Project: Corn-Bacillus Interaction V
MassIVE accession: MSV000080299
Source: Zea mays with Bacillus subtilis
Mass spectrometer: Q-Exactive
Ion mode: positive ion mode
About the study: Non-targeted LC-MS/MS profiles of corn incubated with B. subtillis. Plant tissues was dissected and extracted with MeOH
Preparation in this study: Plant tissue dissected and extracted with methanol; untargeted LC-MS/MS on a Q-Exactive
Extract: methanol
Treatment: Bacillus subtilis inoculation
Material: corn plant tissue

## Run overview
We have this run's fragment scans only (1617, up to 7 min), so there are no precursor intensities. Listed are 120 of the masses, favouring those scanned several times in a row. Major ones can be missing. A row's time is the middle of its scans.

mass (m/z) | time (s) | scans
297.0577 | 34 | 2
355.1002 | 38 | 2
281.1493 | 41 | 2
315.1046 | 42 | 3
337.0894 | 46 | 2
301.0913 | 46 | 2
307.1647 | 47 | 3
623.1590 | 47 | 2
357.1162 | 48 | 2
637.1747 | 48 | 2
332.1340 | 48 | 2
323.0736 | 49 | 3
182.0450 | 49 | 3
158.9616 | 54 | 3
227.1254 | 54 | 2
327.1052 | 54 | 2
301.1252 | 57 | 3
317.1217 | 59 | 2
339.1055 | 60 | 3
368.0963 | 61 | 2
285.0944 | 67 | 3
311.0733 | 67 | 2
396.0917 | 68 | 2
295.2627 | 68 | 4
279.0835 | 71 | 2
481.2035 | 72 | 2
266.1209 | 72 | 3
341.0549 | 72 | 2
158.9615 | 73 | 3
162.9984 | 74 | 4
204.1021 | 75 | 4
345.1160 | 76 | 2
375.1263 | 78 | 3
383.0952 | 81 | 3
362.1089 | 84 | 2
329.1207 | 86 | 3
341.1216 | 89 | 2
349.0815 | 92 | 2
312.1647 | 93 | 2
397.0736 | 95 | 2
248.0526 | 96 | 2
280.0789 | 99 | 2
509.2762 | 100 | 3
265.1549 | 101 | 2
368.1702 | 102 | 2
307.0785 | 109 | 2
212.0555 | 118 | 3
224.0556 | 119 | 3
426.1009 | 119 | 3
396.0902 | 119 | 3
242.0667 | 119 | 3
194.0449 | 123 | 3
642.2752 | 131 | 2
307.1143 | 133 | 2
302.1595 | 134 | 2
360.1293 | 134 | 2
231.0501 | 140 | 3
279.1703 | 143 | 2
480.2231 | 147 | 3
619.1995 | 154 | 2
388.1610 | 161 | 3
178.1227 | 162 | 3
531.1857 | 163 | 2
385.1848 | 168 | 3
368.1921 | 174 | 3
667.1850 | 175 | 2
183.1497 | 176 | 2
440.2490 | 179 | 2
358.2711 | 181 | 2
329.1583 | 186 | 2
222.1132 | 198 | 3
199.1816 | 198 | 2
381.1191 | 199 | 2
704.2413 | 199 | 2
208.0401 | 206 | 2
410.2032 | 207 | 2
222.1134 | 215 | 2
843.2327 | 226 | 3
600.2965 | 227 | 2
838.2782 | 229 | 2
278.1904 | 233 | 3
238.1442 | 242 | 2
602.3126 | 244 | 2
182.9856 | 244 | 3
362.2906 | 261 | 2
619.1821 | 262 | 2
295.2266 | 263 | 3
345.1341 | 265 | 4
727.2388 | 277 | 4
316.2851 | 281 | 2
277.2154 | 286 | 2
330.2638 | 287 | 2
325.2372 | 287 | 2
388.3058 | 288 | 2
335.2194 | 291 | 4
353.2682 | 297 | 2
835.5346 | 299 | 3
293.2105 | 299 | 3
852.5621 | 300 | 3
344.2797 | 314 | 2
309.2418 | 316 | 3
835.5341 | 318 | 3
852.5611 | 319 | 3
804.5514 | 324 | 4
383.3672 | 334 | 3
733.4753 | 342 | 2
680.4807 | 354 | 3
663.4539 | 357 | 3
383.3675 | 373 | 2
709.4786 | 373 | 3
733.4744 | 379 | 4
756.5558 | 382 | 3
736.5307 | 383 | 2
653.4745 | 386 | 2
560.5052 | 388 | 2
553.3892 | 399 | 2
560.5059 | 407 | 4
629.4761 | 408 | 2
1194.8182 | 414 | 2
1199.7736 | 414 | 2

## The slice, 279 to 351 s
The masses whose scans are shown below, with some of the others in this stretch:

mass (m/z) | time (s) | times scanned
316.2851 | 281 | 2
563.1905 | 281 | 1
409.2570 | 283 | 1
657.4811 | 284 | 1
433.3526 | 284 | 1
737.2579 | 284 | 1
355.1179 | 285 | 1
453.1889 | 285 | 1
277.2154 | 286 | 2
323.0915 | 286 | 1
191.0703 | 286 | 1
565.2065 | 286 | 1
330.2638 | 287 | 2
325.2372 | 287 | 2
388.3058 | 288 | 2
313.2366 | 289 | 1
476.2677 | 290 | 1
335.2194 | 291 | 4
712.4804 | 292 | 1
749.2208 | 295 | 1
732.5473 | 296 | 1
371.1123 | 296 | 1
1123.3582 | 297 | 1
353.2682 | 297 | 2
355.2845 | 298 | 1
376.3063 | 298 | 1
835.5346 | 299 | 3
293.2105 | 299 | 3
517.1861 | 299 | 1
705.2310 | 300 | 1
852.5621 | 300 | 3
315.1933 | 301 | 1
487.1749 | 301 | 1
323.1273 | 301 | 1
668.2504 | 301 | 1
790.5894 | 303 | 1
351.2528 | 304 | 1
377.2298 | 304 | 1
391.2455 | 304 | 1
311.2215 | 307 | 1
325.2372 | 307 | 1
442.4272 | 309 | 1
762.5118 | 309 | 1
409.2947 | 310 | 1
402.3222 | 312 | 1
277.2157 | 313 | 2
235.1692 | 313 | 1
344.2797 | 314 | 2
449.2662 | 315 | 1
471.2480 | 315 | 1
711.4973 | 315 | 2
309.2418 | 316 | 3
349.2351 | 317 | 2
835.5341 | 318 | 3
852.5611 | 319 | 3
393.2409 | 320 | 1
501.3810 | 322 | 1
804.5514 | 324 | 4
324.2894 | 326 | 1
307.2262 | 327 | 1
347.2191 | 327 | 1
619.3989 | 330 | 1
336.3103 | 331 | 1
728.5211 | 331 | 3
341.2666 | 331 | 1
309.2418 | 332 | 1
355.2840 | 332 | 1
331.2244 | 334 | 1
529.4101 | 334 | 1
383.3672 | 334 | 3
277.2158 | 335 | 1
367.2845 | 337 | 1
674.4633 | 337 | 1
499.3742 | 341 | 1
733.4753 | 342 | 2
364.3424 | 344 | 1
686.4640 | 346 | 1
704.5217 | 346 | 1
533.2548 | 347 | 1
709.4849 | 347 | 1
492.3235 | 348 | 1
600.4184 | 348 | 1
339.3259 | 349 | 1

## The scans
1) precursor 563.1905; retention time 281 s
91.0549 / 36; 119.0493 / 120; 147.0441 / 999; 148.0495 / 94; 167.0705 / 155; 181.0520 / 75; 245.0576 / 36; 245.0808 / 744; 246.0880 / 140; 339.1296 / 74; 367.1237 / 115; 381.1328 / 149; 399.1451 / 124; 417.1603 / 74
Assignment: Ion formula C31H31O10+; adduct and structure open. Estimated probability 0.95.
Fragment ions:
- 119.0493 C8H7O+
- 147.0441 C9H7O2+
- 167.0705 C9H11O3+
- 245.0808 C14H13O4+
- 246.0880 C14H14O4+•
- 381.1328 C22H21O6+ (loss of C9H10O4)
- 399.1451 C22H23O7+ (loss of C9H8O3)
Candidates for C31H30O10 [M+H]+, with the chance of each:
- 0.08 COC(=O)C=Cc1cc(OC)c2c(c1)C(COC(=O)C=Cc1ccc(O)cc1)C(c1cc(OC)c(O)c(OC)c1)O2 (in silico)
- 0.06 COc1cc(C=C(C=O)C(=Cc2cc(OC)c(O)c(OC)c2)COC(=O)C=Cc2ccc(O)cc2)cc(OC)c1O (in silico)
- 0.86 not listed

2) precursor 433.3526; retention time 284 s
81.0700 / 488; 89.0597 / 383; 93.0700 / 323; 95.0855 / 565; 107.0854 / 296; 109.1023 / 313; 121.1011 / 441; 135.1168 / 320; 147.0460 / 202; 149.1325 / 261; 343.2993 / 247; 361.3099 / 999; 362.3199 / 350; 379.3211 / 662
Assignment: Likely formula C24H48O6 ([M+H]+, ion C24H49O6+). Estimated probability 0.72.
Fragment ions:
- 81.0700 C6H9+
- 93.0700 C7H9+
- 95.0855 C7H11+
- 107.0854 C8H11+
- 121.1011 C9H13+
- 135.1168 C10H15+
- 149.1325 C11H17+
- 343.2993 C24H39O+
- 361.3099 C24H41O2+
- 362.3199 C24H42O2+•
- 379.3211 C24H43O3+ (loss of 3 H2O)
Candidates for C24H48O6 [M+H]+, with the chance of each:
- 0.06 CCCCCCCC(O)C(O)CCC(O)C(O)CCCCCCCCCCC(=O)O (in silico)
- 0.04 Tetrasclerol F, CCCCCCCCCC(O)C(O)CCC(O)C(O)CCCCCCCCC(=O)O
- 0.90 not listed

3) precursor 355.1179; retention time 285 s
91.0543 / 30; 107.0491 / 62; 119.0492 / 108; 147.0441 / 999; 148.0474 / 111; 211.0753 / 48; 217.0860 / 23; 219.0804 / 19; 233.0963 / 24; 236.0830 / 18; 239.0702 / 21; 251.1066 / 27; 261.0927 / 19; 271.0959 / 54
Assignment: Likely formula C20H18O6 ([M+H]+, ion C20H19O6+). Estimated probability 0.86.
Fragment ions:
- 107.0491 C7H7O+
- 119.0492 C8H7O+
- 147.0441 C9H7O2+
- 211.0753 C14H11O2+ (loss of C6H8O4)
- 271.0959 C16H15O4+ (loss of C4H4O2)

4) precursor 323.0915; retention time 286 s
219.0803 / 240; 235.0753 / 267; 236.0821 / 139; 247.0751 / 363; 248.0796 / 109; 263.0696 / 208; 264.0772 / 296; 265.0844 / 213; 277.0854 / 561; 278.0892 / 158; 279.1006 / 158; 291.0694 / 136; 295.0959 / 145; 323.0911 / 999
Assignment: Likely formula C19H14O5 ([M+H]+, ion C19H15O5+). Estimated probability 0.76.
Fragment ions:
- 219.0803 C16H11O+ (loss of C3H4O4)
- 235.0753 C16H11O2+ (loss of C3H4O3)
- 236.0821 C16H12O2+•
- 247.0751 C17H11O2+ (loss of C2H4O3)
- 263.0696 C17H11O3+ (loss of C2H4O2)
- 264.0772 C17H12O3+•
- 277.0854 C18H13O3+ (loss of CH2O2)
- 279.1006 C18H15O3+ (loss of CO2)
- 295.0959 C18H15O4+ (loss of CO)
- 323.0911 C19H15O5+ (precursor)

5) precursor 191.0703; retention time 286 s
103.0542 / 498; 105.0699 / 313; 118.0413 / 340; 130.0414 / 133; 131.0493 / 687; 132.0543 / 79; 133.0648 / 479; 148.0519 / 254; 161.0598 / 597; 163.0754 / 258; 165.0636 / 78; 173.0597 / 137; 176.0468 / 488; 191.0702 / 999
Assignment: Level 3: related to the [M+H-H2O]+ ion of Hydrastinine, CN1CCc2cc3c(cc2C1O)OCO3, with +O -HN (+0.9840 Da). That gives C11H11O3+. The formula is firmer than the structure.
Fragment ions:
- 103.0542 C8H7+ (loss of C3H4O3)
- 105.0699 C8H9+ (loss of C3H2O3)
- 118.0413 C8H6O+•
- 131.0493 C9H7O+ (loss of C2H4O2)
- 133.0648 C9H9O+ (loss of C2H2O2)
- 148.0519 C9H8O2+•
- 161.0598 C10H9O2+ (loss of CH2O)
- 163.0754 C10H11O2+ (loss of CO)
- 176.0468 C10H8O3+•
- 191.0702 C11H11O3+ (precursor)

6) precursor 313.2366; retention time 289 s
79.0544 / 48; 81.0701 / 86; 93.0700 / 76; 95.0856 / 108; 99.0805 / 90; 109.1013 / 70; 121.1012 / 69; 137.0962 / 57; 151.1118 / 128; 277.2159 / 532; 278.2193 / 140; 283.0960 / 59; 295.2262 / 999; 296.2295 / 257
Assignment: Level 3: related to FA 18:2;O, with +O (+15.9949 Da). Formula C18H32O4, [M+H]+. The scaffold is a hypothesis.
Fragment ions:
- 79.0544 C6H7+
- 81.0701 C6H9+
- 93.0700 C7H9+
- 95.0856 C7H11+
- 99.0805 C6H11O+
- 109.1013 C8H13+
- 121.1012 C9H13+ (loss of C9H20O4)
- 137.0962 C9H13O+ (loss of C9H20O3)
- 151.1118 C10H15O+ (loss of C8H18O3)
- 277.2159 C18H29O2+ (loss of 2 H2O)
- 295.2262 C18H31O3+ (loss of H2O)

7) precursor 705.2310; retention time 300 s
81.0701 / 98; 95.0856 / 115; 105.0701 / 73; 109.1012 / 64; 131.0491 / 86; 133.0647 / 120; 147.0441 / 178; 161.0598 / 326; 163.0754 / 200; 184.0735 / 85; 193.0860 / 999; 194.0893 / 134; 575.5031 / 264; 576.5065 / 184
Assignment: Likely formula C39H38O11 ([M+Na]+, ion C39H38NaO11+). Estimated probability 0.93.
Fragment ions:
- 81.0701 C6H9+
- 95.0856 C7H11+
- 105.0701 C8H9+
- 109.1012 C8H13+
- 131.0491 C9H7O+
- 133.0647 C9H9O+
- 147.0441 C9H7O2+
- 161.0598 C10H9O2+
- 163.0754 C10H11O2+
- 193.0860 C11H13O3+

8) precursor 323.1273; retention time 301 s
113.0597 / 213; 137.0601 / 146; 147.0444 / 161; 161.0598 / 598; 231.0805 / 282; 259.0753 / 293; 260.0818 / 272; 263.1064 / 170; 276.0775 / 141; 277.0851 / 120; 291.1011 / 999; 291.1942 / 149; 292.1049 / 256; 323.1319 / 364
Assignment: Ion formula C20H19O4+; adduct and structure open. Estimated probability 1.00.
Fragment ions:
- 113.0597 C6H9O2+
- 137.0601 C8H9O2+ (loss of C12H10O2)
- 147.0444 C9H7O2+ (loss of C11H12O2)
- 161.0598 C10H9O2+ (loss of C10H10O2)
- 231.0805 C17H11O+ (loss of C3H8O3)
- 259.0753 C18H11O2+
- 263.1064 C18H15O2+ (loss of C2H4O2)
- 276.0775 C18H12O3+•
- 277.0851 C18H13O3+ (loss of C2H6O)
- 291.1011 C19H15O3+ (loss of CH4O)

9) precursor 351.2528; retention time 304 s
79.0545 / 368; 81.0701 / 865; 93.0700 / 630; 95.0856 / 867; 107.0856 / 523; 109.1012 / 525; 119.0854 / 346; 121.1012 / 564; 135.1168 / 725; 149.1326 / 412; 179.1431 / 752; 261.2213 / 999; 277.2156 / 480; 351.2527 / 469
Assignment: Ion formula C21H35O4+; adduct and structure open. Possibly formed in the source. Estimated probability 1.00.
Fragment ions:
- 79.0545 C6H7+
- 81.0701 C6H9+
- 93.0700 C7H9+
- 95.0856 C7H11+
- 107.0856 C8H11+
- 109.1012 C8H13+
- 119.0854 C9H11+
- 121.1012 C9H13+
- 135.1168 C10H15+
- 149.1326 C11H17+
- 179.1431 C12H19O+ (loss of C9H16O3)
- 261.2213 C18H29O+ (loss of C3H6O3)
- 277.2156 C18H29O2+ (loss of C3H6O2)
- 351.2527 C21H35O4+ (precursor)

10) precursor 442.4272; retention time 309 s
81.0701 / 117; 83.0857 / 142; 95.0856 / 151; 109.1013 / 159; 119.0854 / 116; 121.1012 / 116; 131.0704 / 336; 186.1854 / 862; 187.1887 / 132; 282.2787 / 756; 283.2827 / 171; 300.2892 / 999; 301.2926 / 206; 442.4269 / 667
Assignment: A weak lead: Cer 27:0;O2, C27H55NO3, [M+H]+. Estimated probability 0.69.
Fragment ions:
- 81.0701 C6H9+
- 83.0857 C6H11+
- 95.0856 C7H11+
- 109.1013 C8H13+
- 119.0854 C9H11+
- 121.1012 C9H13+
- 131.0704 C6H11O3+
- 186.1854 C11H24NO+
- 282.2787 C18H36NO+ (loss of C9H20O2)
- 300.2892 C18H38NO2+ (loss of C9H18O)
- 442.4269 C27H56NO3+ (precursor)

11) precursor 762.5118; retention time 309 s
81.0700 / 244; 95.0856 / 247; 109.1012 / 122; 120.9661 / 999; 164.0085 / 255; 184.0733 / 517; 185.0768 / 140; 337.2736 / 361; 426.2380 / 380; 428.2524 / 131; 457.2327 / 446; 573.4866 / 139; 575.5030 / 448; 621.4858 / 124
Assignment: Precursor ion composition C43H73NO8P+; no structure assigned.
Fragment ions:
- 81.0700 C6H9+
- 95.0856 C7H11+
- 109.1012 C8H13+
- 184.0733 C5H15NO4P+
- 337.2736 C21H37O3+
- 573.4866 C37H65O4+ (loss of C6H8NO4P)
- 575.5030 C37H67O4+ (loss of C6H6NO4P)

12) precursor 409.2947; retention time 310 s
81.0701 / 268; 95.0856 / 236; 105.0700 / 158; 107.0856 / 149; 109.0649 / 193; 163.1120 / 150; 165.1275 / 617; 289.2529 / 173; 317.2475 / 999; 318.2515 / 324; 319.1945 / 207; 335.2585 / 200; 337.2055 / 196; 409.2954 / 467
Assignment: By mass alone: 165.1275 C11H17O+, 163.1120 C11H15O+, 109.0649 C7H9O+, 107.0856 C8H11+, 105.0700 C8H9+, 95.0856 C7H11+, 81.0701 C6H9+.

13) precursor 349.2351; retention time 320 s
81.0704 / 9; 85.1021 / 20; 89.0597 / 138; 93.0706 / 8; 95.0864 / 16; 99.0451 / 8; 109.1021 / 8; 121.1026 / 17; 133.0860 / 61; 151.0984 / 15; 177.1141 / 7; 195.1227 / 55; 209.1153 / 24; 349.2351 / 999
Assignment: Likely formula C19H34O4 ([M+Na]+, ion C19H34NaO4+). Another ion of the same compound would help confirm this. Estimated probability 0.92.
Fragment ions:
- 81.0704 C6H9+
- 85.1021 C6H13+
- 93.0706 C7H9+
- 95.0864 C7H11+
- 99.0451 C5H7O2+
- 109.1021 C8H13+
- 209.1153 C10H18NaO3+ (loss of C9H16O)
- 349.2351 C19H34NaO4+ (precursor)

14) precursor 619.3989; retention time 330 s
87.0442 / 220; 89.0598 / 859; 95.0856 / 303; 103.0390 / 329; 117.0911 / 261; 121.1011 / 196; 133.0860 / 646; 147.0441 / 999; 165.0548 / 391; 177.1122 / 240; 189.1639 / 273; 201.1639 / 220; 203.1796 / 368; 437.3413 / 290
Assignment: Ion formula probably C39H55O6+. Estimated probability 0.58.
Fragment ions:
- 87.0442 C4H7O2+
- 95.0856 C7H11+
- 103.0390 C4H7O3+
- 117.0911 C6H13O2+
- 121.1011 C9H13+
- 147.0441 C9H7O2+
- 165.0548 C9H9O3+
- 189.1639 C14H21+
- 201.1639 C15H21+
- 203.1796 C15H23+
- 437.3413 C30H45O2+ (loss of C9H10O4)
Candidates for C39H54O6 [M+H]+, with the chance of each:
- 0.15 3-O-cis-Coumaroylmaslinic acid, CC1(C)CCC2(C(=O)O)CCC3(C)C(=CCC4C5(C)CC(O)C(OC(=O)C=Cc6ccc(O)cc6)C(C)(C)C5CCC43C)C2C1
- 0.04 3-O-E-p-coumaroyl alphitolic acid, C=C(C)C1CCC2(C(=O)O)CCC3(C)C(CCC4C5(C)CC(O)C(OC(=O)C=Cc6ccc(O)cc6)C(C)(C)C5CCC43C)C12
- 0.81 not listed

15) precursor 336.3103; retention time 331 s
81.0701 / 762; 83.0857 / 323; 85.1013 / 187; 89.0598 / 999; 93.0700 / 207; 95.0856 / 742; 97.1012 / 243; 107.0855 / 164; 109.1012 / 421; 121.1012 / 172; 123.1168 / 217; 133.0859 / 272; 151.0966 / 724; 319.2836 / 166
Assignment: Likely Triethylene Glycol Monododecyl Ether, CCCCCCCCCCCCOCCOCCOCCO or a close isomer (C18H38O4, [M+NH4]+). Estimated probability 0.77.
Fragment ions:
- 81.0701 C6H9+
- 83.0857 C6H11+
- 85.1013 C6H13+
- 93.0700 C7H9+
- 95.0856 C7H11+
- 97.1012 C7H13+
- 107.0855 C8H11+
- 109.1012 C8H13+
- 121.1012 C9H13+
- 123.1168 C9H15+
- 151.0966 C6H15O4+ (loss of C12H27N)
- 319.2836 C18H39O4+ (loss of NH3)

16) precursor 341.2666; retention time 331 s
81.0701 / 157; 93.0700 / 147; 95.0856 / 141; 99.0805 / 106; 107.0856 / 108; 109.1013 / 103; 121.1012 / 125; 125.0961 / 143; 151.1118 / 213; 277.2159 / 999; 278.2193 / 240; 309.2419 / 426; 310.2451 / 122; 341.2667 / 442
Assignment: Comes out with scan 15, and the two masses fit one molecule, C18H38O4, as [M+NH4]+ there and [M+Na]+ here. The ion is then C18H38NaO4+.

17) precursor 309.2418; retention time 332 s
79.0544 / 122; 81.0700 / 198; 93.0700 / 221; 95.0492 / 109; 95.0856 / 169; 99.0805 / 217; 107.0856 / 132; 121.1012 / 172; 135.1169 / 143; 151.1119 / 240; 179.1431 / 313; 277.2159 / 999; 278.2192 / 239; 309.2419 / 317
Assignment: Probably FA 18:3;O methyl ester, C19H32O3, as [M+H]+. Estimated probability 0.73.
Fragment ions:
- 79.0544 C6H7+
- 81.0700 C6H9+
- 93.0700 C7H9+
- 95.0492 C6H7O+
- 95.0856 C7H11+
- 99.0805 C6H11O+
- 107.0856 C8H11+
- 121.1012 C9H13+ (loss of C10H20O3)
- 135.1169 C10H15+ (loss of C9H18O3)
- 151.1119 C10H15O+ (loss of C9H18O2)
- 179.1431 C12H19O+ (loss of C7H14O2)
- 277.2159 C18H29O2+ (loss of CH4O)
- 309.2419 C19H33O3+ (precursor)

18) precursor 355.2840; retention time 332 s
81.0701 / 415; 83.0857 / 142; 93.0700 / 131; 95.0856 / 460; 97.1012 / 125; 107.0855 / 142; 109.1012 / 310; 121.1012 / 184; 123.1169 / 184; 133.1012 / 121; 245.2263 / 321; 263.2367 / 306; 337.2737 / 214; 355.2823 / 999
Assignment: Likely formula C21H38O4 ([M+H]+, ion C21H39O4+). Estimated probability 0.95.
Fragment ions:
- 81.0701 C6H9+
- 83.0857 C6H11+
- 93.0700 C7H9+
- 95.0856 C7H11+
- 97.1012 C7H13+
- 107.0855 C8H11+
- 109.1012 C8H13+
- 121.1012 C9H13+
- 123.1169 C9H15+
- 133.1012 C10H13+
- 245.2263 C18H29+
- 263.2367 C18H31O+ (loss of C3H8O3)
- 337.2737 C21H37O3+ (loss of H2O)
- 355.2823 C21H39O4+ (precursor)

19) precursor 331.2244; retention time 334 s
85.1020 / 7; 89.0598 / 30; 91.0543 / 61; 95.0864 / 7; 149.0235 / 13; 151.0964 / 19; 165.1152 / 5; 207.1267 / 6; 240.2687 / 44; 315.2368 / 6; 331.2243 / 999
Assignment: Elutes with scan 17, and together they fit one molecule, C19H32O3, as [M+H]+ there and [M+Na]+ here. A weak lead: FA 18:3;O methyl ester, C19H32O3, [M+Na]+. Another ion of the same compound would help confirm this. Estimated probability 0.60.
Fragment ions:
- 85.1020 C6H13+
- 91.0543 C7H7+
- 95.0864 C7H11+
- 331.2243 C19H32NaO3+ (precursor)

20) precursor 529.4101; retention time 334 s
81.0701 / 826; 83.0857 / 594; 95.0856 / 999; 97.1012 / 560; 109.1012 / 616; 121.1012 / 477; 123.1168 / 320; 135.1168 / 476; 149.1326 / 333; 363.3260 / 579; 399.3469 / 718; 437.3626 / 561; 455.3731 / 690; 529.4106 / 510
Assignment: Ion formula probably C30H57O7+. Estimated probability 0.56.
Fragment ions:
- 81.0701 C6H9+
- 83.0857 C6H11+
- 95.0856 C7H11+
- 97.1012 C7H13+
- 109.1012 C8H13+
- 121.1012 C9H13+
- 123.1168 C9H15+
- 135.1168 C10H15+
- 149.1326 C11H17+
- 363.3260 C24H43O2+ (loss of C6H14O5)
- 399.3469 C24H47O4+ (loss of C6H10O3)
- 437.3626 C27H49O4+ (loss of C3H8O3)
- 455.3731 C27H51O5+ (loss of C3H6O2)
- 529.4106 C30H57O7+ (precursor)

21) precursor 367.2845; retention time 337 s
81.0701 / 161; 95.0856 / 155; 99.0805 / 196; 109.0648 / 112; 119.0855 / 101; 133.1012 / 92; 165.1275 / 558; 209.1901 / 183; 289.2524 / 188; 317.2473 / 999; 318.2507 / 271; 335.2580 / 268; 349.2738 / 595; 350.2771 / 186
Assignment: Ion formula C22H39O4+; adduct and structure open. Estimated probability 0.99.
Fragment ions:
- 81.0701 C6H9+
- 95.0856 C7H11+
- 99.0805 C6H11O+
- 109.0648 C7H9O+
- 119.0855 C9H11+
- 133.1012 C10H13+
- 165.1275 C11H17O+
- 209.1901 C14H25O+ (loss of C8H14O3)
- 289.2524 C20H33O+ (loss of C2H6O3)
- 317.2473 C21H33O2+
- 335.2580 C21H35O3+ (loss of CH4O)
- 349.2738 C22H37O3+ (loss of H2O)

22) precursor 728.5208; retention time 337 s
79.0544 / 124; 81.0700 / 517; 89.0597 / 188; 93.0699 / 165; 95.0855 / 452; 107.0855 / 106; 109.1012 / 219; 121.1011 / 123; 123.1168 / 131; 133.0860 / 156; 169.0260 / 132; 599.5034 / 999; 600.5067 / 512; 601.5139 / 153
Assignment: Ion formula probably C40H75NO8P+. Estimated probability 0.79.
Fragment ions:
- 79.0544 C6H7+
- 81.0700 C6H9+
- 93.0699 C7H9+
- 95.0855 C7H11+
- 107.0855 C8H11+
- 109.1012 C8H13+
- 121.1011 C9H13+
- 123.1168 C9H15+
- 169.0260 C4H10O5P+
- 599.5034 C39H67O4+

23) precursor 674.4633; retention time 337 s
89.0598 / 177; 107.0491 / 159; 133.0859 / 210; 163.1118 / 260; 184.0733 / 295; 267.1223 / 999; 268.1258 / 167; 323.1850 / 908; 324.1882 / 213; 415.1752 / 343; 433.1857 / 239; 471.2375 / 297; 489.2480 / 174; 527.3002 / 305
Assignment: [M+NH4]+ of C39H60O8, probably CC(C)(C)c1cc(CCC(=O)OCC(CO)(CO)COC(=O)CCc2cc(C(C)(C)C)c(O)c(C(C)(C)C)c2)cc(C(C)(C)C)c1O. Estimated probability 0.73.
Fragment ions:
- 107.0491 C7H7O+ hydroxybenzyl
- 163.1118 C11H15O+
- 267.1223 C14H19O5+
- 323.1850 C18H27O5+
- 433.1857 C23H29O8+
- 489.2480 C27H37O8+ (loss of C12H27N)
Candidates for C39H60O8 [M+NH4]+, with the chance of each:
- 0.73 CC(C)(C)c1cc(CCC(=O)OCC(CO)(CO)COC(=O)CCc2cc(C(C)(C)C)c(O)c(C(C)(C)C)c2)cc(C(C)(C)C)c1O
- 0.27 not listed

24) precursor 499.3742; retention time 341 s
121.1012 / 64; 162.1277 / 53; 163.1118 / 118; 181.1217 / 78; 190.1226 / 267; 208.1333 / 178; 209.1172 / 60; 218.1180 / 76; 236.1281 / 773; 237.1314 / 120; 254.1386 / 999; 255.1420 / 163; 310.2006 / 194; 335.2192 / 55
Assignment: Ion formula probably C27H51N2O6+. Estimated probability 0.61.
Fragment ions:
- 121.1012 C9H13+
- 162.1277 C11H16N+
- 163.1118 C11H15O+
- 181.1217 C11H17O2+
- 190.1226 C12H16NO+
- 208.1333 C12H18NO2+
- 209.1172 C12H17O3+
- 218.1180 C13H16NO2+
- 236.1281 C13H18NO3+
- 254.1386 C13H20NO4+
- 310.2006 C17H28NO4+ (loss of C10H23NO2)
- 335.2192 C15H31N2O6+ (loss of C12H20)

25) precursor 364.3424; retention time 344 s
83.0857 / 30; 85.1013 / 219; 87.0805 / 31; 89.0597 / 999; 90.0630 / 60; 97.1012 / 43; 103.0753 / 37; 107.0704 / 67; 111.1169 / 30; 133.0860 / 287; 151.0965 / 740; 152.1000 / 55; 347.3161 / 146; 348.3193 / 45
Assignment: [M+NH4]+ of C20H42O4; a weak lead is 2-[2-(2-tetradecoxyethoxy)ethoxy]ethanol, CCCCCCCCCCCCCCOCCOCCOCCO or something close to it. Estimated probability 0.61.
Fragment ions:
- 85.1013 C6H13+
- 97.1012 C7H13+
- 107.0704 C4H11O3+
- 151.0965 C6H15O4+
- 347.3161 C20H43O4+ (loss of NH3)

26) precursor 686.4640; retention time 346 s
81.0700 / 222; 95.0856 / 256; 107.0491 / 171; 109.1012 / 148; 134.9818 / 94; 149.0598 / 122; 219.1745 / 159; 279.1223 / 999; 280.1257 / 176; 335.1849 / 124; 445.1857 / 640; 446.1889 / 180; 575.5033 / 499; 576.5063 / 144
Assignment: Likely formula C40H60O8 ([M+NH4]+, ion C40H64NO8+). This scan alone may not settle the call. Estimated probability 0.85.
Fragment ions:
- 81.0700 C6H9+
- 95.0856 C7H11+
- 107.0491 C7H7O+
- 109.1012 C8H13+
- 149.0598 C9H9O2+
- 219.1745 C15H23O+
- 279.1223 C15H19O5+
- 335.1849 C19H27O5+
- 445.1857 C24H29O8+

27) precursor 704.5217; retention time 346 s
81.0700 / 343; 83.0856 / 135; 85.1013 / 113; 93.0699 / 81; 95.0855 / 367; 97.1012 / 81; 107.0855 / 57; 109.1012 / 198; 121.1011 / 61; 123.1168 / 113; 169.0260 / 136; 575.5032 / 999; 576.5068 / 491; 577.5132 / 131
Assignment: Likely formula C38H71O8P ([M+NH4]+, ion C38H75NO8P+). Estimated probability 0.97.
Fragment ions:
- 81.0700 C6H9+
- 83.0856 C6H11+
- 85.1013 C6H13+
- 93.0699 C7H9+
- 95.0855 C7H11+
- 97.1012 C7H13+
- 107.0855 C8H11+
- 109.1012 C8H13+
- 121.1011 C9H13+
- 123.1168 C9H15+
- 169.0260 C4H10O5P+
- 575.5032 C37H67O4+

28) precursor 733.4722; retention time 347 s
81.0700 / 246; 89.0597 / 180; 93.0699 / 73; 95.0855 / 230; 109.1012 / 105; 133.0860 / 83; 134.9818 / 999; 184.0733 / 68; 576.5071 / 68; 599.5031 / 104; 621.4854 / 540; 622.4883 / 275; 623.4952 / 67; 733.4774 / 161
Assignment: By mass alone: 133.0860 C6H13O3+, 109.1012 C8H13+, 95.0855 C7H11+, 93.0699 C7H9+, 89.0597 C4H9O2+, 81.0700 C6H9+.

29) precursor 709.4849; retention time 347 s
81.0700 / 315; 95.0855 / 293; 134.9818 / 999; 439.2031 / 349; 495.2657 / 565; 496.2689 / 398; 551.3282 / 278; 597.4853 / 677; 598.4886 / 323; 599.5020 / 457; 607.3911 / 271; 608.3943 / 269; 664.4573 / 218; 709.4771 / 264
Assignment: Ion formula probably C40H70O8P+. This scan alone may not settle the call.

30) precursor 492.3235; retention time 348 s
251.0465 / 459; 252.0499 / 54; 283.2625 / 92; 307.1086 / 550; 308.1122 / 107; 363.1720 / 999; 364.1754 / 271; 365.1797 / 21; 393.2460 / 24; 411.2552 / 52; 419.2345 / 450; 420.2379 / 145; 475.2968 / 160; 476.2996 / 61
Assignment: [M+NH4]+ of C28H43O4P; best candidate, uncertain: bis(2,4-ditert-butylphenyl) hydrogen phosphate, CC(C)(C)c1ccc(OP(=O)(O)Oc2ccc(C(C)(C)C)cc2C(C)(C)C)c(C(C)(C)C)c1. Estimated probability 0.63. Likely class: Organic phosphoric acids and derivatives.
Fragment ions:
- 251.0465 C12H12O4P+
- 307.1086 C16H20O4P+ (loss of C12H27N)
- 363.1720 C20H28O4P+ (loss of C8H19N)
- 419.2345 C24H36O4P+ (loss of C4H11N)
- 475.2968 C28H44O4P+ (loss of NH3)
Candidates for C28H43O4P [M+NH4]+, with the chance of each:
- 0.63 bis(2,4-ditert-butylphenyl) hydrogen phosphate, CC(C)(C)c1ccc(OP(=O)(O)Oc2ccc(C(C)(C)C)cc2C(C)(C)C)c(C(C)(C)C)c1
- 0.04 bis(2,6-ditert-butylphenyl) hydrogen phosphate, CC(C)(C)c1cccc(C(C)(C)C)c1OP(=O)(O)Oc1c(C(C)(C)C)cccc1C(C)(C)C
- 0.03 bis(3,5-ditert-butylphenyl) hydrogen phosphate, CC(C)(C)c1cc(OP(=O)(O)Oc2cc(C(C)(C)C)cc(C(C)(C)C)c2)cc(C(C)(C)C)c1
- 0.30 not listed

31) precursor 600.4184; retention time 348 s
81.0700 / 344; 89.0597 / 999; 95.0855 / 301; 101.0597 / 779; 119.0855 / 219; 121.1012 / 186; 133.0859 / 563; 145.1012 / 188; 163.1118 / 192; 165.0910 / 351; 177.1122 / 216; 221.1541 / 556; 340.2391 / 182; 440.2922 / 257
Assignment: By mass alone: 163.1118 C11H15O+, 145.1012 C11H13+, 133.0859 C6H13O3+, 121.1012 C9H13+, 119.0855 C9H11+, 101.0597 C5H9O2+, 95.0855 C7H11+, 89.0597 C4H9O2+, 81.0700 C6H9+.

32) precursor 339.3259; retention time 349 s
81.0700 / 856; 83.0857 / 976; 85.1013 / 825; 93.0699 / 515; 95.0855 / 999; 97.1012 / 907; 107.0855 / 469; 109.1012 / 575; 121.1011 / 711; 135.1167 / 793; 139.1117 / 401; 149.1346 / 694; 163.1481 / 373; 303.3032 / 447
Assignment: A weak lead: FA 18:1 ester of butanol, C22H42O2, [M+H]+. Estimated probability 0.65.
Fragment ions:
- 81.0700 C6H9+
- 83.0857 C6H11+
- 85.1013 C6H13+
- 93.0699 C7H9+
- 95.0855 C7H11+
- 97.1012 C7H13+
- 107.0855 C8H11+
- 109.1012 C8H13+
- 121.1011 C9H13+
- 135.1167 C10H15+
- 139.1117 C9H15O+
- 163.1481 C12H19+
- 303.3032 C22H39+ (loss of 2 H2O)

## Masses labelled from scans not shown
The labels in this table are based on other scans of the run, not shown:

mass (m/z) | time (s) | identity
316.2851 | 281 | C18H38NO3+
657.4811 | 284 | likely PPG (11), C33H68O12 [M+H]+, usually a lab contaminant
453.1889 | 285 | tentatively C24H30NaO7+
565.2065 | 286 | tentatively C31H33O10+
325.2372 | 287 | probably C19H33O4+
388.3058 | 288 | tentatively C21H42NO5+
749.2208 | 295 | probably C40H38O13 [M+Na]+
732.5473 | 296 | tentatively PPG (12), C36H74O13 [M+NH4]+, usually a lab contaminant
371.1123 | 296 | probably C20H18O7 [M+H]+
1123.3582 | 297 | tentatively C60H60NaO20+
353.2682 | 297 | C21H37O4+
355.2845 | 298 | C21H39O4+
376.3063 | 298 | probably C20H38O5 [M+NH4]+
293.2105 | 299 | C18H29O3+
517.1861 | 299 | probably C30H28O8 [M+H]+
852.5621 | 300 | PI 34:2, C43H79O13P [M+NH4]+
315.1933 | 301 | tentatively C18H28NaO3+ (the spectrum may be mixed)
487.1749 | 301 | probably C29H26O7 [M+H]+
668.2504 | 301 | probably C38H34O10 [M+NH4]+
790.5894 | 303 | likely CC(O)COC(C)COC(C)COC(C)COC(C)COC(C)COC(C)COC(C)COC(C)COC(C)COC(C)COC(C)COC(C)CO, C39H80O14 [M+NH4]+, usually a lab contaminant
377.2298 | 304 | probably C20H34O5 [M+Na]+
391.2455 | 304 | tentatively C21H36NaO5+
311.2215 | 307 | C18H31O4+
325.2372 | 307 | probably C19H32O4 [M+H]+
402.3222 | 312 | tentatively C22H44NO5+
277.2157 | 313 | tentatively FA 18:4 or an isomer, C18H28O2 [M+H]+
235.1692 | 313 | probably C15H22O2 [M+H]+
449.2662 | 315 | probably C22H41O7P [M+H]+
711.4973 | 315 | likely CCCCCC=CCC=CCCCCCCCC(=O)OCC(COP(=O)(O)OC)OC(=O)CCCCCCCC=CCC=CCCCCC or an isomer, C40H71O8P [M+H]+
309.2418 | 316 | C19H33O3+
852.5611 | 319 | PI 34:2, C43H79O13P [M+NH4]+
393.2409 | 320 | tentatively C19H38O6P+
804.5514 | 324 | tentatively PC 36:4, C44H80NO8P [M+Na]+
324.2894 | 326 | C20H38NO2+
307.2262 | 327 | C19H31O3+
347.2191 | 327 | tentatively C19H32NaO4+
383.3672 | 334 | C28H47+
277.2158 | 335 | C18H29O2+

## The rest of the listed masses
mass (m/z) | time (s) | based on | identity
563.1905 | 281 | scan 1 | C31H31O10+
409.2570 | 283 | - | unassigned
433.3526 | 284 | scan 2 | probably C24H48O6 [M+H]+
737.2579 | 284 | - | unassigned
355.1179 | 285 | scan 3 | probably C20H18O6 [M+H]+
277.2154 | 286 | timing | probably [M+H-2H2O]+ of the molecule that gives 313.2366 (C18H32O4)
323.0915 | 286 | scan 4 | probably C19H14O5 [M+H]+
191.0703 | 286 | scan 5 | C11H11O3+
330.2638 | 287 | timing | probably [M+NH4]+ of the molecule that gives 313.2366 (C18H32O4)
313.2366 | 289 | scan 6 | probably C18H32O4 [M+H]+
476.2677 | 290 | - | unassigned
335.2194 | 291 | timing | probably [M+Na]+ of the molecule that gives 313.2366 (C18H32O4)
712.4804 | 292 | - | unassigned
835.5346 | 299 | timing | probably [M+H]+ of the molecule that gives 852.5621 (PI 34:2)
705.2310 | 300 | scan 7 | probably C39H38O11 [M+Na]+
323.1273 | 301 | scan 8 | C20H19O4+
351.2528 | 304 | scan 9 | C21H35O4+
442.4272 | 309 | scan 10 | tentatively Cer 27:0;O2, C27H55NO3 [M+H]+
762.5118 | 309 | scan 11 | C43H73NO8P+
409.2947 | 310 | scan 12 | unassigned
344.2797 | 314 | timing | probably [M+NH4]+ of the molecule that gives 349.2351 (C19H34O4)
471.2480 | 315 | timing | probably [M+Na]+ of the molecule that gives 449.2662 (C22H41O7P)
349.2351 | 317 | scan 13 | probably C19H34O4 [M+Na]+
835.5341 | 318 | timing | probably [M+H]+ of the molecule that gives 852.5611 (PI 34:2)
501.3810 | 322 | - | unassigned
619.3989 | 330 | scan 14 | tentatively C39H55O6+
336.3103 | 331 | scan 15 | likely Triethylene Glycol Monododecyl Ether or an isomer, C18H38O4 [M+NH4]+, usually a lab contaminant
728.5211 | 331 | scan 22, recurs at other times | tentatively C40H75NO8P+ (perhaps background, or a peak's tail)
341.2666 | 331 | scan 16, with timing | probably [M+Na]+ of the molecule that gives 336.3103 (likely Triethylene Glycol Monododecyl Ether or an isomer), usually a lab contaminant
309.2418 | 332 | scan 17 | likely FA 18:3;O methyl ester, C19H32O3 [M+H]+
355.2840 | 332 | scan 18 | probably C21H38O4 [M+H]+
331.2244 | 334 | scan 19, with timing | probably [M+Na]+ of the molecule that gives 309.2418 (likely FA 18:3;O methyl ester)
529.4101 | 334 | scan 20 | tentatively C30H57O7+
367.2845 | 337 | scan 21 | C22H39O4+
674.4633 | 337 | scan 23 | likely CC(C)(C)c1cc(CCC(=O)OCC(CO)(CO)COC(=O)CCc2cc(C(C)(C)C)c(O)c(C(C)(C)C)c2)cc(C(C)(C)C)c1O, C39H60O8 [M+NH4]+, usually a lab contaminant
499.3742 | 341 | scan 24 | tentatively C27H51N2O6+
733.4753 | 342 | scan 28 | unassigned
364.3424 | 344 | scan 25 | tentatively 2-[2-(2-tetradecoxyethoxy)ethoxy]ethanol or an isomer, C20H42O4 [M+NH4]+, usually a lab contaminant
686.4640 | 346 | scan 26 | probably C40H60O8 [M+NH4]+
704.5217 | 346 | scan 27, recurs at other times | probably C38H71O8P [M+NH4]+ (perhaps background, or a peak's tail)
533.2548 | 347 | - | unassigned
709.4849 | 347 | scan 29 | tentatively C40H70O8P+
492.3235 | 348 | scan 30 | tentatively bis(2,4-ditert-butylphenyl) hydrogen phosphate, C28H43O4P [M+NH4]+, usually a lab contaminant
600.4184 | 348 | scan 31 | unassigned
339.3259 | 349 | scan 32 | tentatively FA 18:1 ester of butanol, C22H42O2 [M+H]+

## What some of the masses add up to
- At 289 s, 4 masses probably come from one molecule, C18H32O4: 313.2366 [M+H]+, 335.2194 [M+Na]+, 330.2638 [M+NH4]+ and 277.2154 [M+H-2H2O]+.
- At 300 s, 2 masses probably come from one molecule, PI 34:2 (C43H79O13P): 852.5621 [M+NH4]+ and 835.5346 [M+H]+.
- At 315 s, 2 masses probably come from one molecule, C22H41O7P: 449.2662 [M+H]+ and 471.2480 [M+Na]+.
- At 317 s, 2 masses probably come from one molecule, C19H34O4: 349.2351 [M+Na]+ and 344.2797 [M+NH4]+.
- At 319 s, 2 masses probably come from one molecule, PI 34:2 (C43H79O13P): 852.5611 [M+NH4]+ and 835.5341 [M+H]+.
- At 331 s, 2 masses probably come from one molecule, likely Triethylene Glycol Monododecyl Ether or an isomer (C18H38O4), usually a lab contaminant: 336.3103 [M+NH4]+ and 341.2666 [M+Na]+.
- At 332 s, 2 masses probably come from one molecule, likely FA 18:3;O methyl ester (C19H32O3): 309.2418 [M+H]+ and 331.2244 [M+Na]+.